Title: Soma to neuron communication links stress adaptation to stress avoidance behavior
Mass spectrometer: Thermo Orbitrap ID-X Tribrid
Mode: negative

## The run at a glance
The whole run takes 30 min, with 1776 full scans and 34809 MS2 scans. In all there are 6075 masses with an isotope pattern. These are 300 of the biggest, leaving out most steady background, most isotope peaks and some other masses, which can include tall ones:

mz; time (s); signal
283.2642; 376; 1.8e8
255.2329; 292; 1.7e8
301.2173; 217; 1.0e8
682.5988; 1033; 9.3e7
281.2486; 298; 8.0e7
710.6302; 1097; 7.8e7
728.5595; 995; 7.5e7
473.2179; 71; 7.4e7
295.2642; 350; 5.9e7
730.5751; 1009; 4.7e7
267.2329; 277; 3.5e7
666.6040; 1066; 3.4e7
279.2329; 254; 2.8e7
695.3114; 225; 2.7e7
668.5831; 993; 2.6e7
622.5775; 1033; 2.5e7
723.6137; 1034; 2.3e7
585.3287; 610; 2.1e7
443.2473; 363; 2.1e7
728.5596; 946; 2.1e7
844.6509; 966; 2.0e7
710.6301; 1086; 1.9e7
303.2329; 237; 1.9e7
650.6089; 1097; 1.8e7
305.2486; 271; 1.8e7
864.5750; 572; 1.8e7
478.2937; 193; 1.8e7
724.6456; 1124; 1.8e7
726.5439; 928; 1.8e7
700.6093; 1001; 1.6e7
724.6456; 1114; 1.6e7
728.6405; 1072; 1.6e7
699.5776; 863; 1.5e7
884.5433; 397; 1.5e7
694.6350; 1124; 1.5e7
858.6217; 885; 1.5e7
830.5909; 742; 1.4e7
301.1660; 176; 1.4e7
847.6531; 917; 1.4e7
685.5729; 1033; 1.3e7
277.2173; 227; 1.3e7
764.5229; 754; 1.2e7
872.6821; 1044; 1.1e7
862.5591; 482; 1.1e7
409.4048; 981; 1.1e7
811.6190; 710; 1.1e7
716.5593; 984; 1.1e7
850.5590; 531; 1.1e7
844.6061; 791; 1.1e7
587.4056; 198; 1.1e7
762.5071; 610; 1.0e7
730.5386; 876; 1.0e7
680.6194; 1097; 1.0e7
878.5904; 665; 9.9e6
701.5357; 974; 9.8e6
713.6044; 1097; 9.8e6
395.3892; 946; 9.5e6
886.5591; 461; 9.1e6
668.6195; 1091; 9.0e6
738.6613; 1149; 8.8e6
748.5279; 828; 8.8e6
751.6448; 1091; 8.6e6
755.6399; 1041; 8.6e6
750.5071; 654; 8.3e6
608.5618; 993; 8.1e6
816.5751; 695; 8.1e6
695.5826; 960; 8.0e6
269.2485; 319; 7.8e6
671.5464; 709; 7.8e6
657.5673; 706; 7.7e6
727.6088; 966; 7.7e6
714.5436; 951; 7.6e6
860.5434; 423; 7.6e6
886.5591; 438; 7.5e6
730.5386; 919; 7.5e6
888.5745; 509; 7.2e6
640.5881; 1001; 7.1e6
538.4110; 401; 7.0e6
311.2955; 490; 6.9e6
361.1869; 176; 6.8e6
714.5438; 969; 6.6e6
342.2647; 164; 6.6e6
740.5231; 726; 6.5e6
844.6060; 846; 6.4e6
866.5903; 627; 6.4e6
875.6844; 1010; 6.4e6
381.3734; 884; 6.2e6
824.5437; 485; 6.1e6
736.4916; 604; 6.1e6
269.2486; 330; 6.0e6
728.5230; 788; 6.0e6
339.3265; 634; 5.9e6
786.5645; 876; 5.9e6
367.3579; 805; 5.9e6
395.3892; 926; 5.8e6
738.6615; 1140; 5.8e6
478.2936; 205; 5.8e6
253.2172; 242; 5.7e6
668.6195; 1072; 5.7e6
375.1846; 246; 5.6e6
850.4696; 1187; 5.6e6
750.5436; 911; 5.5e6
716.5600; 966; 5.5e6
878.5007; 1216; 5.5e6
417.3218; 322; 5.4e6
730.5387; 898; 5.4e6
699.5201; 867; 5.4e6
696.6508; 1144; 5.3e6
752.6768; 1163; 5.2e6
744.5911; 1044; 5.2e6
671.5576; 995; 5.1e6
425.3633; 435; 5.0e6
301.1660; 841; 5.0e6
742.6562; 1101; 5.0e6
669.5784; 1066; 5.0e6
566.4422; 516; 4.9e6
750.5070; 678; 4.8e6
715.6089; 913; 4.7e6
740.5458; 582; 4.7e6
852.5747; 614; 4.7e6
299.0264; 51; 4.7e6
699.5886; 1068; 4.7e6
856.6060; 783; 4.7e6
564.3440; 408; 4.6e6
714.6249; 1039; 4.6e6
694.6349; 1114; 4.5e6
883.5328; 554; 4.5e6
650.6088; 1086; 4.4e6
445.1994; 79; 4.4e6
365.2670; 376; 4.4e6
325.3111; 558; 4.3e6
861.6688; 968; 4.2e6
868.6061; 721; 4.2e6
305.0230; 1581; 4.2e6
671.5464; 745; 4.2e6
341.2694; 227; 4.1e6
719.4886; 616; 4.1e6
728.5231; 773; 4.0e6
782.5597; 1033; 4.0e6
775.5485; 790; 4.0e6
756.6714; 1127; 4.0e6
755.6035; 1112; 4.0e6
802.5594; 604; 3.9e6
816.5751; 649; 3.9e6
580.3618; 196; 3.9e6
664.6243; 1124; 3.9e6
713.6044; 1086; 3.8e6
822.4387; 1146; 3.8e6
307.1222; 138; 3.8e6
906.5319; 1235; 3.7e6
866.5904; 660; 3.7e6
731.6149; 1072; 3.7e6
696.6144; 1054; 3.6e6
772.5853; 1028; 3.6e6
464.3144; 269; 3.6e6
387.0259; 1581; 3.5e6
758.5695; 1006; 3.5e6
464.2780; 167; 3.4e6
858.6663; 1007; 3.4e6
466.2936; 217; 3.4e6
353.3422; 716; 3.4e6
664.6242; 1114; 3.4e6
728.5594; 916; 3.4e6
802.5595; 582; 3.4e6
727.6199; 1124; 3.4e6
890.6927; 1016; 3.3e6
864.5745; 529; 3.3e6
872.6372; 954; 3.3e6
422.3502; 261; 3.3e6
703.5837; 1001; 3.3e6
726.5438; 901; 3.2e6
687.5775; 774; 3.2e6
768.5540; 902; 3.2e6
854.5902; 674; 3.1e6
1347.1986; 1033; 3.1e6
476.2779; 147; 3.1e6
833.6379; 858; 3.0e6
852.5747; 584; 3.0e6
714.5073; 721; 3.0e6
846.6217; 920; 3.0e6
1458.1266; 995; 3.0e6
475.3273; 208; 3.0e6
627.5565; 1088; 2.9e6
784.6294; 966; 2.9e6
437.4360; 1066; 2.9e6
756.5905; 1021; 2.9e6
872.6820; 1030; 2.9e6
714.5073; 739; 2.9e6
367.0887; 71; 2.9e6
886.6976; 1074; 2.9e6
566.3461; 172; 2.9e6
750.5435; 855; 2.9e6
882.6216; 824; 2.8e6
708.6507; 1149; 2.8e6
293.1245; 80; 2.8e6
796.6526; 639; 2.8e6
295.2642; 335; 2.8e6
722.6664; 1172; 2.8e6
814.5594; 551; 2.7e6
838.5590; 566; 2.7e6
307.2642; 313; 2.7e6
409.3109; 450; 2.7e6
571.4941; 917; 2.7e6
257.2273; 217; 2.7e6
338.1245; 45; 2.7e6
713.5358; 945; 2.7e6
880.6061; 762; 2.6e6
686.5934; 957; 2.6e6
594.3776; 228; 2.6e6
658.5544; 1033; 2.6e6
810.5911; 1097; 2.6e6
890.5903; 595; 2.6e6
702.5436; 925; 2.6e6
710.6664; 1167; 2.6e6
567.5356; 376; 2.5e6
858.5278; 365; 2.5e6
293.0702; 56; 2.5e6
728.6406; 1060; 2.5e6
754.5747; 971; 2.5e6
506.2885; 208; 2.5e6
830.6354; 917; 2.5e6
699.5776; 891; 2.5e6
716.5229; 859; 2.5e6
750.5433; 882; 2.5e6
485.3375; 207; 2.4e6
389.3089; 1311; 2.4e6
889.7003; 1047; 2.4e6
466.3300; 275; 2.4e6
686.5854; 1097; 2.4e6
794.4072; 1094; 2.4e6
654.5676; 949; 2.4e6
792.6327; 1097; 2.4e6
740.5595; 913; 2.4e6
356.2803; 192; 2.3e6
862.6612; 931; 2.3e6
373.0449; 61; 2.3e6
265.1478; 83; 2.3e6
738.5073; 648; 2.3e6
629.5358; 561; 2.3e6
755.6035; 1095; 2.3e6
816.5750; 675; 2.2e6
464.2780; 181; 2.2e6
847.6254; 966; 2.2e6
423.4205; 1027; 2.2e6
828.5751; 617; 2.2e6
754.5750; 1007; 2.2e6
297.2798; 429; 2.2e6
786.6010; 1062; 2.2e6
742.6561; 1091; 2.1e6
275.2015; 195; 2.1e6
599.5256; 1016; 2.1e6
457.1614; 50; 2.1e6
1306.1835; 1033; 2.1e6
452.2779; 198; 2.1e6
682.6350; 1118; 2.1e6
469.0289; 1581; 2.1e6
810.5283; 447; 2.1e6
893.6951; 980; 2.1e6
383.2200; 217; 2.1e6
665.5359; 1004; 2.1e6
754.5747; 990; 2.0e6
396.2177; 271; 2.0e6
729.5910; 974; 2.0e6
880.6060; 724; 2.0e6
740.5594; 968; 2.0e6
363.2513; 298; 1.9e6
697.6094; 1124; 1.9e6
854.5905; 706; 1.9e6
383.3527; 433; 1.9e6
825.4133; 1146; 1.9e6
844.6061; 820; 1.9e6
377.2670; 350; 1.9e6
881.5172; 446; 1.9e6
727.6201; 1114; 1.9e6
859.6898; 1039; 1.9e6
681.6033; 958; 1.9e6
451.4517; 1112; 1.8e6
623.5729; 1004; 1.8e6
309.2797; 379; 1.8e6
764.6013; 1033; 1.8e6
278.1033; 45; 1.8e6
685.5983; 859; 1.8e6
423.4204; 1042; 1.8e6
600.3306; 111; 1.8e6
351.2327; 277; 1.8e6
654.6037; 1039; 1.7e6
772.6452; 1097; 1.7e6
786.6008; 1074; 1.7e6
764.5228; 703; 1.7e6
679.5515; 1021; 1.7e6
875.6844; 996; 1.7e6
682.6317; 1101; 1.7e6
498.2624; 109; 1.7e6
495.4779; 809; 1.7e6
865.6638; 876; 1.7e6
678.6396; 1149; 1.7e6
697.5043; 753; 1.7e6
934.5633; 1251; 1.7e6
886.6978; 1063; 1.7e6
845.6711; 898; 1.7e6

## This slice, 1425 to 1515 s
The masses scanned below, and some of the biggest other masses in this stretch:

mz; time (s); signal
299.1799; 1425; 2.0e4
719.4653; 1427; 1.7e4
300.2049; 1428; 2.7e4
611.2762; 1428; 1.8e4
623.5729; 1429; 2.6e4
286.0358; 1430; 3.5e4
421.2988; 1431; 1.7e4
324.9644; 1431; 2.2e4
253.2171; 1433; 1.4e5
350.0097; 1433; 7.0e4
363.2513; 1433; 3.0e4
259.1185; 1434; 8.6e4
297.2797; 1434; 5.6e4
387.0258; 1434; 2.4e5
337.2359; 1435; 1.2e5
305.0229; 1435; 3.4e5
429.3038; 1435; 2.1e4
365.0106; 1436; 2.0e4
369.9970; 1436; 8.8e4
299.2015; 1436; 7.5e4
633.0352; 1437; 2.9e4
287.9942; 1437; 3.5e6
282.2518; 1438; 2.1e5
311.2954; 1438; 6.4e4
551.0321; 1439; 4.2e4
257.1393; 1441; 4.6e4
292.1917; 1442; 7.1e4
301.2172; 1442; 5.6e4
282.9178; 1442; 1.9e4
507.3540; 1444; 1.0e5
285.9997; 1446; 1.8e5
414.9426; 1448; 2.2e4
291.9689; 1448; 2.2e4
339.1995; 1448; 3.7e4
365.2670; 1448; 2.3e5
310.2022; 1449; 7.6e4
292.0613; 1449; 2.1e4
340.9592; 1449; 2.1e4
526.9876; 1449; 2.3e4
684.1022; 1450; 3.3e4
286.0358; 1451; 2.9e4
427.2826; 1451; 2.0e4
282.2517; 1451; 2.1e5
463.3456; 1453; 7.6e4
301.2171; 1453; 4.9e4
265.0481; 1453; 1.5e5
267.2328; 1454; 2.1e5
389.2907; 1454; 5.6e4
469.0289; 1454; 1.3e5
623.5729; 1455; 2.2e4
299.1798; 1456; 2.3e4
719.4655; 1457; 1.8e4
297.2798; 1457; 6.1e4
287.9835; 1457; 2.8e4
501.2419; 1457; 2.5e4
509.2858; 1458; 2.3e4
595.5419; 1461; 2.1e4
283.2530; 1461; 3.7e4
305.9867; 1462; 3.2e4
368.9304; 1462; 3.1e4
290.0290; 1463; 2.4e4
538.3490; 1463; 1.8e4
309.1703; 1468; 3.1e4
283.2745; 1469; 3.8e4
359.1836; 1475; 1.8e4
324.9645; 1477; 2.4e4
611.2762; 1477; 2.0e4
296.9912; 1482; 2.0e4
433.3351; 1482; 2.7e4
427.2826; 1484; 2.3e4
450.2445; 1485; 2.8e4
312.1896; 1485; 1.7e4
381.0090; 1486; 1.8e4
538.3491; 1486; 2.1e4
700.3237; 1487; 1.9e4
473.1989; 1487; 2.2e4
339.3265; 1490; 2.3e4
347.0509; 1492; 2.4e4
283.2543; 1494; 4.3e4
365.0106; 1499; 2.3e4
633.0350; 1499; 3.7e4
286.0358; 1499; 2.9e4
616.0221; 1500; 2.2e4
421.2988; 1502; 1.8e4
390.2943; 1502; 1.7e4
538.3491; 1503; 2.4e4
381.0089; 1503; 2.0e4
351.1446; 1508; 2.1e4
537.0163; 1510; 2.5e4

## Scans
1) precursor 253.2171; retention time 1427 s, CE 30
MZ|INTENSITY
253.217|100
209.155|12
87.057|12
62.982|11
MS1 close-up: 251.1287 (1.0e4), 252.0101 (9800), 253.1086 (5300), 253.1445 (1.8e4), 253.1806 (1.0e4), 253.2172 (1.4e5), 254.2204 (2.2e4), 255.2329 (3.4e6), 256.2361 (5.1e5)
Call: Best ion formula, uncertain: C16H29O2-.

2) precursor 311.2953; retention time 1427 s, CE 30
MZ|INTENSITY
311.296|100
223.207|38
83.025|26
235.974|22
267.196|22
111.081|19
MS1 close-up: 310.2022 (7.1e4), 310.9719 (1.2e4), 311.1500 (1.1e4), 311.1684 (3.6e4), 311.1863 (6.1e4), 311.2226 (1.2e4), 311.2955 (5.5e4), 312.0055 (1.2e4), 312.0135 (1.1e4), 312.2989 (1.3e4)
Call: Likely formula C20H40O2 ([M-H]-, ion C20H39O2-). The spectrum may be mixed.

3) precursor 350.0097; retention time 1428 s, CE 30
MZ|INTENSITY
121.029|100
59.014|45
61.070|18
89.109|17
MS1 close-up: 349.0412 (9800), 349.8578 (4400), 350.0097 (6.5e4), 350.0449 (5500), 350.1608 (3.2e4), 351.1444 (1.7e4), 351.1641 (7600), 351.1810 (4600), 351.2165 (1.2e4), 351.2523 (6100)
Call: The ion is C13H10N3O5P2-. This scan alone may not settle the call. (p = 0.94).
Fragment ions:
  59.014 = C2H3O2-
  121.029 = C7H5O2-

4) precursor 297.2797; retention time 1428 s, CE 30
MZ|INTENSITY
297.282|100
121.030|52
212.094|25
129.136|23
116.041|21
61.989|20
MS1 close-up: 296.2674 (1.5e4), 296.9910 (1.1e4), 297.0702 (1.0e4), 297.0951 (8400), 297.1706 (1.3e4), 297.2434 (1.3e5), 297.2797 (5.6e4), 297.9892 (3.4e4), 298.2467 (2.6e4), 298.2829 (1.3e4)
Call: The ion is C19H37O2-. This scan alone may not settle the call. The spectrum may be mixed.

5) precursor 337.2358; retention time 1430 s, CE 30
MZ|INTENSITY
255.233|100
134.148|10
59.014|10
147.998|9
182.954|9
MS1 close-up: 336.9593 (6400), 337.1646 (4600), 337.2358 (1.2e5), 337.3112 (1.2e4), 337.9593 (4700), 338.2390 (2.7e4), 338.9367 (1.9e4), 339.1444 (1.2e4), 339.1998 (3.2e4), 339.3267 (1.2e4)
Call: Best ion formula, uncertain: C18H34NaO4-. Another ion of the same compound would help confirm this. (p = 0.83).
Fragment ions:
  59.014 = C2H3O2-
  255.233 = C16H31O2-

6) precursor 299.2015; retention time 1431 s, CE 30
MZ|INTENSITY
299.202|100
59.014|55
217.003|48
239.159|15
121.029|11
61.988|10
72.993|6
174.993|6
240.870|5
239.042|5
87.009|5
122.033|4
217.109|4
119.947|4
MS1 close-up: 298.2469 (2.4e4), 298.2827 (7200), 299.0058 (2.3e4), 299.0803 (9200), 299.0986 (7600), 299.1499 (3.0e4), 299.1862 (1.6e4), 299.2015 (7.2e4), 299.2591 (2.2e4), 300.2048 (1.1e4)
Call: No formula scored well. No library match. The spectrum may be mixed.

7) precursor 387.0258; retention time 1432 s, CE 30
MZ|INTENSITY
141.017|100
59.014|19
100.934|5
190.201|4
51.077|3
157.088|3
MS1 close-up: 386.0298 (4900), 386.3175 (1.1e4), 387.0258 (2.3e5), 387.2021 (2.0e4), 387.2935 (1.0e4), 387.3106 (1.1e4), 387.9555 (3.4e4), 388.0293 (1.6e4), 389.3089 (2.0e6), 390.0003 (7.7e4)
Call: Probably not a sample metabolite as such: salt cluster ion, C10H15O10Na4-. (p = 0.86)

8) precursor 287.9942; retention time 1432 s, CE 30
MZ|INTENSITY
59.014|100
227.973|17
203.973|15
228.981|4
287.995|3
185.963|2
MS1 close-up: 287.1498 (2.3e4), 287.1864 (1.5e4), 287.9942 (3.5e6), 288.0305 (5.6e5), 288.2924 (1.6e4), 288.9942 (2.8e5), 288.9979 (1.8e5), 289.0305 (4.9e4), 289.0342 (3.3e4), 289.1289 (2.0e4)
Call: Neutral losses: C2H4O2 to 227.973. Formula candidates: C8H8N3O5P2-, score 0.65. The first would be C8H9N3O5P2 as [M-H]-. If C8H8N3O5P2-: peaks explained: 227.973 C6H4N3O3P2-, 203.973 C4H4N3O3P2-, 59.014 C2H3O2-. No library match.

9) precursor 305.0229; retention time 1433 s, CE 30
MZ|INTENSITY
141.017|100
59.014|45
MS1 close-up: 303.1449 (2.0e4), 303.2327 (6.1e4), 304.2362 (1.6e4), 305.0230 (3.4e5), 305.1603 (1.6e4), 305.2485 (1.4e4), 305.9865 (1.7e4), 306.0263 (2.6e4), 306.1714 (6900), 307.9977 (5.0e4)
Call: Probably not a sample metabolite as such: salt cluster ion, C8H12O8Na3-. (p = 0.97)

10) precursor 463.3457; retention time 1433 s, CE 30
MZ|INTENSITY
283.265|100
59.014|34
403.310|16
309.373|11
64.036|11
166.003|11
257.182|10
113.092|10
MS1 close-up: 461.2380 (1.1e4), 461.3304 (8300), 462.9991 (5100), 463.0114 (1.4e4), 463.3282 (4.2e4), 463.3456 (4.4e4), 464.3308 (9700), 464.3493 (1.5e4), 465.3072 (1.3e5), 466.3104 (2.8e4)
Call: Formula candidates: C25H51O5S-, score 0.26. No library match. The spectrum may be mixed.

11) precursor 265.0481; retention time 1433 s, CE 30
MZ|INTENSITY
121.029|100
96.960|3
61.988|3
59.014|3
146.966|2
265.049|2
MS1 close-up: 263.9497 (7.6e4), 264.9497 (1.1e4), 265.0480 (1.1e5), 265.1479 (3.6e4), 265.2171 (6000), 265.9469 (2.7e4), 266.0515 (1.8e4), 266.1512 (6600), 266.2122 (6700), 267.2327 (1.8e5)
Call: Formula candidates: C9H14O7P-, score 0.79. The first would be C9H15O7P as [M-H]-. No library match.

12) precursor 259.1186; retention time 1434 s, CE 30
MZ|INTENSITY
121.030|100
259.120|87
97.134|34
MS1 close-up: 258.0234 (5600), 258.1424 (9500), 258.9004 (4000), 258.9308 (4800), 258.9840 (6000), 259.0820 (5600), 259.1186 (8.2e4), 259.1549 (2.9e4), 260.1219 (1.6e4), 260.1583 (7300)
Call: The ion is C12H19O6-. This scan alone may not settle the call. (p = 0.90).
Fragment ions:
  121.030 = C7H5O2-
  259.120 = precursor

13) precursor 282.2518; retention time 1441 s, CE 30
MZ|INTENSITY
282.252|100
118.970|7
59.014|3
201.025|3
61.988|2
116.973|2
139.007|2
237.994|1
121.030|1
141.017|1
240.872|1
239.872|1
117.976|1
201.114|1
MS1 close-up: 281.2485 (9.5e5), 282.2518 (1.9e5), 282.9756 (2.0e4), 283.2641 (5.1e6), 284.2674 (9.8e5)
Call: Best ion formula, uncertain: C18H33O2-. The selected precursor is its M+1 isotope peak.

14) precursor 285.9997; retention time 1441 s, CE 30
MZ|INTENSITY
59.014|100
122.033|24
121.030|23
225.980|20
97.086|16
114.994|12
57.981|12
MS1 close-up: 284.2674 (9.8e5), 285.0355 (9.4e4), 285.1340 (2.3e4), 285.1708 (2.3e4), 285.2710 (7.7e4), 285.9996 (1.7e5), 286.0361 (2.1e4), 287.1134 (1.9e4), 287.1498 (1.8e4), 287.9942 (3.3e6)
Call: Formula candidates: C6H10ClN3O6P-, score 0.09. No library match.

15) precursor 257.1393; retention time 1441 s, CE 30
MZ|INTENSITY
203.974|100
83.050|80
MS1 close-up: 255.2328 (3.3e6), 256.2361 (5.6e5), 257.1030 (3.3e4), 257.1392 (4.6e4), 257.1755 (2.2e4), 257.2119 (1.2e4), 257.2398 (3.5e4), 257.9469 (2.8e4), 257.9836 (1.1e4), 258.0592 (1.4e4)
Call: Best ion formula, uncertain: C13H21O5-. This scan alone may not settle the call. The spectrum may be mixed.

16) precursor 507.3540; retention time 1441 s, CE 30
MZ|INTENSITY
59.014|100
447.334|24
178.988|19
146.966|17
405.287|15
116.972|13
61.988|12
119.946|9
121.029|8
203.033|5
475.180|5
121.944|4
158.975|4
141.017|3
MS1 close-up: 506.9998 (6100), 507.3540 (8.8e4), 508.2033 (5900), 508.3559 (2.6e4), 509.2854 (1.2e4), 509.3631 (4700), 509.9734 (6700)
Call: Neutral losses: C2H4O2 to 447.334. Formula candidates: C27H47N4O5-, score 0.10. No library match.

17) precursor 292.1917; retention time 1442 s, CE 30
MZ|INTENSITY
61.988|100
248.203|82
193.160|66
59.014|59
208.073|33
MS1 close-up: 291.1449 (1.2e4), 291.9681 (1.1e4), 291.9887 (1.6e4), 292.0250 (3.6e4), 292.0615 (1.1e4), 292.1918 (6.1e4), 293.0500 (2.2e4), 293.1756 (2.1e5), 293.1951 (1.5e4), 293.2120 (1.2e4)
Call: Best ion formula, uncertain: C17H26NO3-. Another ion of the same compound would help confirm this. (p = 0.73) The spectrum may be mixed.
Fragment ions:
  59.014 = C2H3O2-
  193.160 = C13H21O-
  248.203 = C16H26NO-

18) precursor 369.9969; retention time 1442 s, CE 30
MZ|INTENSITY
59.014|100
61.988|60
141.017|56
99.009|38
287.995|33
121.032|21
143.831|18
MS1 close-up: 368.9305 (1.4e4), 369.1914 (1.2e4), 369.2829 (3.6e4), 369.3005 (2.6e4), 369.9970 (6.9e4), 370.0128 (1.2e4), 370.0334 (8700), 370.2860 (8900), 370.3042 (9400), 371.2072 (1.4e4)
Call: Probably not a sample metabolite as such: magnesium adduct ion, MgC16H9NO6Cl-. (p = 0.51) The spectrum may be mixed.

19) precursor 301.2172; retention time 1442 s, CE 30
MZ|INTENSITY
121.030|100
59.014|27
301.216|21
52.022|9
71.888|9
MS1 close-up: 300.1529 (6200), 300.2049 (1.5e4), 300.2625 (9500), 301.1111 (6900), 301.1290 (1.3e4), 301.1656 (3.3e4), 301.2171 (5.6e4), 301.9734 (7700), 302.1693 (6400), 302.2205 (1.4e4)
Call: Likely formula C20H30O2 ([M-H]-, ion C20H29O2-). (p = 0.73) The spectrum may be mixed.
Fragment ions:
  59.014 = C2H3O2-
  121.030 = C7H5O2-
  301.216 = precursor

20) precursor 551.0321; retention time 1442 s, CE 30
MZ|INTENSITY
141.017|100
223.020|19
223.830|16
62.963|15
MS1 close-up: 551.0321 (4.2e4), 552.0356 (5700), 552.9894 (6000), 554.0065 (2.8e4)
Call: Probably not a sample metabolite as such: salt cluster ion, C14H21O14Na6-. This scan alone may not settle the call. (p = 0.92)

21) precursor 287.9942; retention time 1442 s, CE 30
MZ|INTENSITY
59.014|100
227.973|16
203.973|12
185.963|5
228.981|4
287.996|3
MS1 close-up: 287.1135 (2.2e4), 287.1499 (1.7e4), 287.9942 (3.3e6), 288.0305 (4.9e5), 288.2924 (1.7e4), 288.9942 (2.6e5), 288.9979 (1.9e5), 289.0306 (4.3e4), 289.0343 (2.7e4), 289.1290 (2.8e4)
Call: Neutral losses: C2H4O2 to 227.973. Formula candidates: C8H8N3O5P2-, score 0.70; C6H11NO8PS-, score 0.22. The first would be C8H9N3O5P2 as [M-H]-. If C8H8N3O5P2-: assigned ions: 227.973 C6H4N3O3P2-, 203.973 C4H4N3O3P2-, 59.014 C2H3O2-. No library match.

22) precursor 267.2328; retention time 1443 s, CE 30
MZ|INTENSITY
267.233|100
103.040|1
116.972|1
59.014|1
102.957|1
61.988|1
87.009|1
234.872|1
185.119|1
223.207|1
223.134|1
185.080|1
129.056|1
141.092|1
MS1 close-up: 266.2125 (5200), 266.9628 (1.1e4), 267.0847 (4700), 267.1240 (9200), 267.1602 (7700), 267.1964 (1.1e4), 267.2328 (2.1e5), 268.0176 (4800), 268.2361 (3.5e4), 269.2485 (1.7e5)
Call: Best ion formula, uncertain: C17H31O2-.

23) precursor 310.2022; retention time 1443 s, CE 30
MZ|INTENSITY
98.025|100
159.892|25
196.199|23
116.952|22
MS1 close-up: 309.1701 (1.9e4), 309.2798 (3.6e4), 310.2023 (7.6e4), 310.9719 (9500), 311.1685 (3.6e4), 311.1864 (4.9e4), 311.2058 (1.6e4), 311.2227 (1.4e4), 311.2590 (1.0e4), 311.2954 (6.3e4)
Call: Best ion formula, uncertain: C17H28NO4-. (p = 0.64).
Fragment ions:
  98.025 = C4H4NO2-

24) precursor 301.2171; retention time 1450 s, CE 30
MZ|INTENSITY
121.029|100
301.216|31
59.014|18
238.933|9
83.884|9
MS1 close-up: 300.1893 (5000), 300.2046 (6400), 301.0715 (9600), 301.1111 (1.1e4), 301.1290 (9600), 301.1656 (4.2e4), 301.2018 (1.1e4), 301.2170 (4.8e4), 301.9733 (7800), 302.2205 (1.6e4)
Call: Likely formula C20H30O2 ([M-H]-, ion C20H29O2-). (p = 0.75) The spectrum may be mixed.
Fragment ions:
  59.014 = C2H3O2-
  121.029 = C7H5O2-
  301.216 = precursor

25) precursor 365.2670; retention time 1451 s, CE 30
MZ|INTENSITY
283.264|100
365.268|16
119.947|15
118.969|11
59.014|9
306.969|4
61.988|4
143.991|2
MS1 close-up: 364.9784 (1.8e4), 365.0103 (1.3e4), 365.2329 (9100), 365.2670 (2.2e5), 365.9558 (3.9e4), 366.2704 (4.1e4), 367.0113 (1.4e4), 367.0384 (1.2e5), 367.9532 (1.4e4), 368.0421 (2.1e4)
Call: Best ion formula, uncertain: C20H38NaO4-. Another ion of the same compound would help confirm this. (p = 0.83).
Fragment ions:
  59.014 = C2H3O2-
  283.264 = C18H35O2-
  365.268 = precursor

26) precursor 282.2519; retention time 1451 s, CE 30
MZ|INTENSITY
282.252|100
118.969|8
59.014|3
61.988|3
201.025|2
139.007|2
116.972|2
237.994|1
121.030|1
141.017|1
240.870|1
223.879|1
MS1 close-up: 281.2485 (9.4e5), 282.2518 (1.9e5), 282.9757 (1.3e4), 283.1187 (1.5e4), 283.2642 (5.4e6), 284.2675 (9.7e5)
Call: Best ion formula, uncertain: C18H33O2-. The selected precursor is its M+1 isotope peak.

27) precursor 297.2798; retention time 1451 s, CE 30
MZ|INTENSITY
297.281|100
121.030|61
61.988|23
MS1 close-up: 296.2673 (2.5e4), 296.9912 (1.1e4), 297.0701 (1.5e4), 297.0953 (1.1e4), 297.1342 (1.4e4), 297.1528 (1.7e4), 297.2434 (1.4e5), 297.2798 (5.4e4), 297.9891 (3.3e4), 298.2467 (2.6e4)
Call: Best ion formula, uncertain: C19H37O2-. This scan alone may not settle the call. The spectrum may be mixed.

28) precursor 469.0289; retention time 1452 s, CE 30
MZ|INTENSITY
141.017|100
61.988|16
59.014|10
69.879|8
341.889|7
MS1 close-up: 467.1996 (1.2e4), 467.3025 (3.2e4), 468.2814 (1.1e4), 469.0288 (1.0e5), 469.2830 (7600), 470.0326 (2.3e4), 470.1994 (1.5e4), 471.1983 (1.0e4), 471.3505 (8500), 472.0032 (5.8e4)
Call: Probably not a sample metabolite as such: salt cluster ion, C12H18O12Na5-. (p = 0.92)

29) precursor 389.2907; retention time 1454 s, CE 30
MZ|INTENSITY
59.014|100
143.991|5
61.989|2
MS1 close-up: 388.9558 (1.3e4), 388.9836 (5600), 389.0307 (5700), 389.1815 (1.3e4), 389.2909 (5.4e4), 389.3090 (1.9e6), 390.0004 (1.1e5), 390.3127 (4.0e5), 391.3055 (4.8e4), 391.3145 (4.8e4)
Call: The ion is C21H41O6-. (p = 0.90).
Fragment ions:
  59.014 = C2H3O2-

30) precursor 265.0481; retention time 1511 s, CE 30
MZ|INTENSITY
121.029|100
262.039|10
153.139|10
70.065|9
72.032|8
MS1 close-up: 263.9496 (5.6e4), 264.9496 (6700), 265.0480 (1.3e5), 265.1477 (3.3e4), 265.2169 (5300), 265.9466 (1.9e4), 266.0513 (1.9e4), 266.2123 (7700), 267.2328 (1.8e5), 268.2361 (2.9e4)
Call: Formula candidates: C9H14O7P-, score 0.80. The first would be C9H15O7P as [M-H]-. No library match.

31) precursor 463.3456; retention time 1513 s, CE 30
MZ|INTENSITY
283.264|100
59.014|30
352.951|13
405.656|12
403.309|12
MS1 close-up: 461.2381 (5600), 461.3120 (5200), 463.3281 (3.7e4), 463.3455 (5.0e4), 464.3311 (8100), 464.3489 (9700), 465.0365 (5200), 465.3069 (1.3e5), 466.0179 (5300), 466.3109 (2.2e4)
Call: Formula candidates: C25H51O5S-, score 0.15. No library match.

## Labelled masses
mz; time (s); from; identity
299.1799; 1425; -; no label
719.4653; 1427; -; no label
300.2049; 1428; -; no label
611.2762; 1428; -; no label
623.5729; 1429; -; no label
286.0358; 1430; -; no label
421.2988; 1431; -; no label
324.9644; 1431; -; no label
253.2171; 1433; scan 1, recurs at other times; tentatively C16H29O2- (perhaps background, or a peak's tail)
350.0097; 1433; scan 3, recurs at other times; probably C13H10N3O5P2- (perhaps background, or a peak's tail)
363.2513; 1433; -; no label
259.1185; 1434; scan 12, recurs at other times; probably C12H19O6- (perhaps background, or a peak's tail)
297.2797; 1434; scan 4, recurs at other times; probably C19H37O2- (the spectrum may be mixed) (perhaps background, or a peak's tail)
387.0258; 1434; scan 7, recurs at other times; probably a salt cluster ion (perhaps background, or a peak's tail)
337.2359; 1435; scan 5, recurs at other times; tentatively C18H34NaO4- (perhaps background, or a peak's tail)
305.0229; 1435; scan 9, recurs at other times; probably a salt cluster ion (perhaps background, or a peak's tail)
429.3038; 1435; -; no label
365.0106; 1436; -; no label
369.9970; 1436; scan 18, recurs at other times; probably a magnesium adduct ion (perhaps background, or a peak's tail)
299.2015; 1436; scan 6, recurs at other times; no label (perhaps background, or a peak's tail)
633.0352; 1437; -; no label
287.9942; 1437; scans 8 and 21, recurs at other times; no label (perhaps background, or a peak's tail)
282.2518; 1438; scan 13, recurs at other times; perhaps an isotope peak of C18H33O2- (perhaps background, or a peak's tail)
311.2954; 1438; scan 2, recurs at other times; probably C20H40O2 [M-H]- (the spectrum may be mixed) (perhaps background, or a peak's tail)
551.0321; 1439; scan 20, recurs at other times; probably a salt cluster ion (perhaps background, or a peak's tail)
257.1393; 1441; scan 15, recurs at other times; tentatively C13H21O5- (the spectrum may be mixed) (perhaps background, or a peak's tail)
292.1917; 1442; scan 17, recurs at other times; tentatively C17H26NO3- (the spectrum may be mixed) (perhaps background, or a peak's tail)
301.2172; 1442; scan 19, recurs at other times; probably C20H30O2 [M-H]- (the spectrum may be mixed) (perhaps background, or a peak's tail)
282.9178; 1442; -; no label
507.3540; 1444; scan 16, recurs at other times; no label (perhaps background, or a peak's tail)
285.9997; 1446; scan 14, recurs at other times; no label (perhaps background, or a peak's tail)
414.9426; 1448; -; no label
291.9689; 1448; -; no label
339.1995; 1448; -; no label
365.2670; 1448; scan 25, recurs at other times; tentatively C20H38NaO4- (perhaps background, or a peak's tail)
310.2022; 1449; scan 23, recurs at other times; tentatively C17H28NO4- (perhaps background, or a peak's tail)
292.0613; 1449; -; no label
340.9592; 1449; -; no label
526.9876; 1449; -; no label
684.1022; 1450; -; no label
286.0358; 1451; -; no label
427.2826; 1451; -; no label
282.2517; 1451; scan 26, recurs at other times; perhaps an isotope peak of C18H33O2- (perhaps background, or a peak's tail)
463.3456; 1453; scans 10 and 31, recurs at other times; no label (perhaps background, or a peak's tail)
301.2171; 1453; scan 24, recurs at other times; probably C20H30O2 [M-H]- (the spectrum may be mixed) (perhaps background, or a peak's tail)
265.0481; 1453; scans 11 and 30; no label
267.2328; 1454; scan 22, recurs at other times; tentatively C17H31O2- (perhaps background, or a peak's tail)
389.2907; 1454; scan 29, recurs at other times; C21H41O6- (perhaps background, or a peak's tail)
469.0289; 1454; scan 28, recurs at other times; probably a salt cluster ion (perhaps background, or a peak's tail)
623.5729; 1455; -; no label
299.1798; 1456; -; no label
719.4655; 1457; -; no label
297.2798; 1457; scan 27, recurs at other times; tentatively C19H37O2- (the spectrum may be mixed) (perhaps background, or a peak's tail)
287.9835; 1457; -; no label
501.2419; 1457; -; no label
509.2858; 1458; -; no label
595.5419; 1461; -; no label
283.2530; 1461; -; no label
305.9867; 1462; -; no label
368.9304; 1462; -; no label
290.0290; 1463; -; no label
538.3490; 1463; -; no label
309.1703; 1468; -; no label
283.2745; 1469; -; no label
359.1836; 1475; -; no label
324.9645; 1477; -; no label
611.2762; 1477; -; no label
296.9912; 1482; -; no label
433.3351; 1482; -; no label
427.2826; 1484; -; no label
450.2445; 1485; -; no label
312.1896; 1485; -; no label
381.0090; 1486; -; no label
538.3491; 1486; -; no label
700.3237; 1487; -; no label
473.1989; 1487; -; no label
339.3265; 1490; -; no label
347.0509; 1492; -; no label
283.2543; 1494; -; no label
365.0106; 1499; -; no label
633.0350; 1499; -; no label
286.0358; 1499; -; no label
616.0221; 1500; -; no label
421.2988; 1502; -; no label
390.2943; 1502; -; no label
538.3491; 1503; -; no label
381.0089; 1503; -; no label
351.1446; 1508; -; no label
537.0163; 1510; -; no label